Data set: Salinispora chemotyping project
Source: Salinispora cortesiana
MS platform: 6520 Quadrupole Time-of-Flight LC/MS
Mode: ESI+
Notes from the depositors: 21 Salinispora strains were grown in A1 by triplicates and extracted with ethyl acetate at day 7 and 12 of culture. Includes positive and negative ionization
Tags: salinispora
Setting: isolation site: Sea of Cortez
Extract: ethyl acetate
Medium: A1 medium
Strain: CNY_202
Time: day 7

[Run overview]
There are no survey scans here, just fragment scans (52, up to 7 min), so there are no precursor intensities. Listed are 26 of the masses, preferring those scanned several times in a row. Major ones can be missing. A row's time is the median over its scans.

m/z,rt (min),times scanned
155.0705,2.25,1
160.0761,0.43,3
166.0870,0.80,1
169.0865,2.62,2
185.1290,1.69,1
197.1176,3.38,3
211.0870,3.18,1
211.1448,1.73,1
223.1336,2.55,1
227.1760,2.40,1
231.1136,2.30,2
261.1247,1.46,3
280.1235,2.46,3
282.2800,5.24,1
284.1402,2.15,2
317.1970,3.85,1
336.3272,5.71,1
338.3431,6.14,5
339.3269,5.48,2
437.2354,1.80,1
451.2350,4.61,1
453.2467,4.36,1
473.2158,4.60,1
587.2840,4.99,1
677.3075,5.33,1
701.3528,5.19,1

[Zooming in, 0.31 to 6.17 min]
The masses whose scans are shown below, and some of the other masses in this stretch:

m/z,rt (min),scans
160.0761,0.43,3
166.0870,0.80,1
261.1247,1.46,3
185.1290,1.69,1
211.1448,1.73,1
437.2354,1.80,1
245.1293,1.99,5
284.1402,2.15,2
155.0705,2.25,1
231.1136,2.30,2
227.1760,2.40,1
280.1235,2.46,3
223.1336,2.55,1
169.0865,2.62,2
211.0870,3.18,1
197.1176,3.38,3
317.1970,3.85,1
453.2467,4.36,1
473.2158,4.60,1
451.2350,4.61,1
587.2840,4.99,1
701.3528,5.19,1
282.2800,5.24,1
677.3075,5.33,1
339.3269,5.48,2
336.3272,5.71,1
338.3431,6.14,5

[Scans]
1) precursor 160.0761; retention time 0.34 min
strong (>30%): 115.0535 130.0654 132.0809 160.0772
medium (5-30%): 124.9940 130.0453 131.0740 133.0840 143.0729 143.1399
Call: Neutral losses: CO to 132.0809, CH2O to 130.0654, CH3NO to 115.0535. Formula candidates: C10H10NO+ 0.94. Top candidate: [M+H]+ of C10H9NO. Under C10H10NO+: assigned ions: 132.0809 C9H10N+, 130.0654 C9H8N+, 115.0535 C9H7+. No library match.

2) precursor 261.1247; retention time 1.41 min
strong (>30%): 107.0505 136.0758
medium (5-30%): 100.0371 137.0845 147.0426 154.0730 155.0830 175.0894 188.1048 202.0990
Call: Composition C14H17N2O3+; not identified further. A better scan would help confirm this.

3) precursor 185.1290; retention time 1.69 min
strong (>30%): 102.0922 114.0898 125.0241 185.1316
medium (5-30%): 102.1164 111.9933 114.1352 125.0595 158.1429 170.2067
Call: Fragments with one fitting formula: 102.0922 C5H12NO+. Formula: undetermined. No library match.

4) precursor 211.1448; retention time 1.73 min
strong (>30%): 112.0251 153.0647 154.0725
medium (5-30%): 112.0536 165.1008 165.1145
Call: C11H19N2O2+; most likely C11H18N2O2 as [M+H]+. No structure assigned.
Peak formulas, by exact mass:
153.0647 C7H9N2O2+ (loss of C4H10)
154.0725 C7H10N2O2+•
165.1008 C9H13N2O+ (loss of C2H6O)
Candidates for C11H18N2O2 [M+H]+, with the chance of each:
Cyclo(proline-leucine), CC(C)CC1NC(=O)C2CCCN2C1=O 0.30
none of these 0.70

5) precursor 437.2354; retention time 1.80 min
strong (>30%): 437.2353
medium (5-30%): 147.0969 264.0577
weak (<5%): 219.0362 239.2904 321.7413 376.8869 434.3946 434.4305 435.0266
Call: Tentative composition C18H38NaO10+. This ion alone may not settle the call.

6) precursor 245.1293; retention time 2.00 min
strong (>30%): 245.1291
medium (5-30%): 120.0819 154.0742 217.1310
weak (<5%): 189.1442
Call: Composition C14H17N2O2+; not identified further. A better scan would help confirm this.

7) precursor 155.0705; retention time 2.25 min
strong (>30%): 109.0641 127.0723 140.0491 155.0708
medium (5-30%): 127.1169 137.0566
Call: Tentative composition C8H11O3+. A better scan would help confirm this.

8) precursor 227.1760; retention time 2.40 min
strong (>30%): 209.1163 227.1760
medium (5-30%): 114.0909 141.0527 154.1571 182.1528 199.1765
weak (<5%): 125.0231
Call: Tentative composition C12H23N2O2+. A better scan would help confirm this. Some main peaks are unassigned, so the spectrum may be mixed.

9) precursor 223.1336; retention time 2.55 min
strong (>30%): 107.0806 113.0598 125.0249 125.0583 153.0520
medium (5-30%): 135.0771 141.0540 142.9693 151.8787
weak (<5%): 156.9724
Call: Tentative composition C13H19O3+. Some main peaks are unassigned, so the spectrum may be mixed.

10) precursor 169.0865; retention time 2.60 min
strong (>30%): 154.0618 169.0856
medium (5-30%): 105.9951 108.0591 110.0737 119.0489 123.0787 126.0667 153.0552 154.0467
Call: C9H13O3+; most likely C9H12O3 as [M+H]+. No structure assigned.
Peak formulas, by exact mass:
119.0489 C8H7O+
153.0552 C8H9O3+ (loss of CH4)
154.0618 C8H10O3+•
169.0856 precursor

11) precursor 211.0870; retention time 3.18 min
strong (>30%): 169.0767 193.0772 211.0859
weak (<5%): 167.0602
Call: [M+H]+ of C13H10N2O; best candidate, uncertain: 1-acetyl beta carboline, CC(=O)c1nccc2c1[nH]c1ccccc12. A better scan would help confirm this.
Peak formulas, by exact mass:
167.0602 C11H7N2+ (loss of C2H4O)
169.0767 C11H9N2+ (loss of C2H2O)
211.0859 precursor
Candidates for C13H10N2O [M+H]+, with the chance of each:
1-acetyl beta carboline, CC(=O)c1nccc2c1[nH]c1ccccc12 0.53
1-(9H-pyrido[3,4-b]indol-3-yl)ethanone, CC(=O)c1cc2c(cn1)[nH]c1ccccc12 0.04
none of these 0.43

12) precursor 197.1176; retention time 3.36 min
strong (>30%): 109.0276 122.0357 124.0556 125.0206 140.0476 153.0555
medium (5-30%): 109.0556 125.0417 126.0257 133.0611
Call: Tentative composition C11H17O3+.
Peak formulas, by exact mass:
109.0276 C6H5O2+ (loss of C5H12O)
122.0357 C7H6O2+•
140.0476 C7H8O3+•
153.0555 C8H9O3+ (loss of C3H8)
Candidates for C11H16O3 [M+H]+, with the chance of each:
2-hexyl-3-hydroxypyran-4-one, CCCCCCc1occc(=O)c1O 0.10
Angupyrone E, CCC(O)CCc1ccc(C)c(=O)o1 0.07
1,2-dimethoxy-4-propan-2-yloxybenzene, COc1ccc(OC(C)C)cc1OC 0.05
2,4-diethoxy-1-methoxybenzene, CCOc1ccc(OC)c(OCC)c1 0.04
none of these 0.74

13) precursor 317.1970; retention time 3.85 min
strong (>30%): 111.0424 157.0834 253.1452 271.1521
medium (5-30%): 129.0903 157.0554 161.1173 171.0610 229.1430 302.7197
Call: Tentative composition C16H29O6+. A better scan would help confirm this. Some main peaks are unassigned, so the spectrum may be mixed.

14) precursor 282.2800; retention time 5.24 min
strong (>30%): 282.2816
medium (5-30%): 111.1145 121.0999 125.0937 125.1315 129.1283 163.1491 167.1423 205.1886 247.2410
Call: Neutral losses: H2O + NH3 to 247.2410. Fragments with one fitting formula: 129.1283 C8H17O+, 125.1315 C9H17+. Formula: undetermined. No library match.

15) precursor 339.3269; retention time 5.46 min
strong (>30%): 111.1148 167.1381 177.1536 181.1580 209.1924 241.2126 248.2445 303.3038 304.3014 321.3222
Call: Composition C22H43O2+; not identified further. A better scan would help confirm this. Some main peaks are unassigned, so the spectrum may be mixed.

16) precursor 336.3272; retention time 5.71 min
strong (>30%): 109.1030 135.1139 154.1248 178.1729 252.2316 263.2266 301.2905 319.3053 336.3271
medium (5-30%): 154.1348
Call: Tentative composition C22H42NO+.

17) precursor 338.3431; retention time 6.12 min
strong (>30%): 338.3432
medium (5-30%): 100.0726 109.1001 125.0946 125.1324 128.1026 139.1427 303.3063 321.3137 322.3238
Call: C22H44NO+; most likely C22H43NO as [M+H]+. No structure assigned.
Peak formulas, by exact mass:
109.1001 C8H13+
125.1324 C9H17+
303.3063 C22H39+ (loss of H2O + NH3)
321.3137 C22H41O+ (loss of NH3)
338.3432 precursor

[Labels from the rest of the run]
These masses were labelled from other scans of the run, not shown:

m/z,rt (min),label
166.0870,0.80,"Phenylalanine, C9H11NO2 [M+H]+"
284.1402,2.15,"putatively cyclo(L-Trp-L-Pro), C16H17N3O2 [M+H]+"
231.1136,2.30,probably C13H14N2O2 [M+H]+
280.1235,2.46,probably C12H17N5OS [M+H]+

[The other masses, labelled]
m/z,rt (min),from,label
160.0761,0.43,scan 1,unassigned
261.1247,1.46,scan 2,probably C14H17N2O3+
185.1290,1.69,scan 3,unassigned
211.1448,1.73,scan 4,probably C11H18N2O2 [M+H]+
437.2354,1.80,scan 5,tentatively C18H38NaO10+
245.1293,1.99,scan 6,probably C14H17N2O2+
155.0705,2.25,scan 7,tentatively C8H11O3+
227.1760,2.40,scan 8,tentatively C12H23N2O2+ (the spectrum may be mixed)
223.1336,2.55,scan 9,tentatively C13H19O3+ (the spectrum may be mixed)
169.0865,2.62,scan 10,probably C9H12O3 [M+H]+
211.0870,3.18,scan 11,"tentatively 1-acetyl beta carboline, C13H10N2O [M+H]+"
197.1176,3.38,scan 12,tentatively C11H17O3+
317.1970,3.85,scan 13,tentatively C16H29O6+ (the spectrum may be mixed)
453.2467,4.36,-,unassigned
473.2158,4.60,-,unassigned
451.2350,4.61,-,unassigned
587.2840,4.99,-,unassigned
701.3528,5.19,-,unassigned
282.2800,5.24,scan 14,unassigned
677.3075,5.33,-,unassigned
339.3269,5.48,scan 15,probably C22H43O2+ (the spectrum may be mixed)
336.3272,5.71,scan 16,tentatively C22H42NO+
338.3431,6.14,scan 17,probably C22H43NO [M+H]+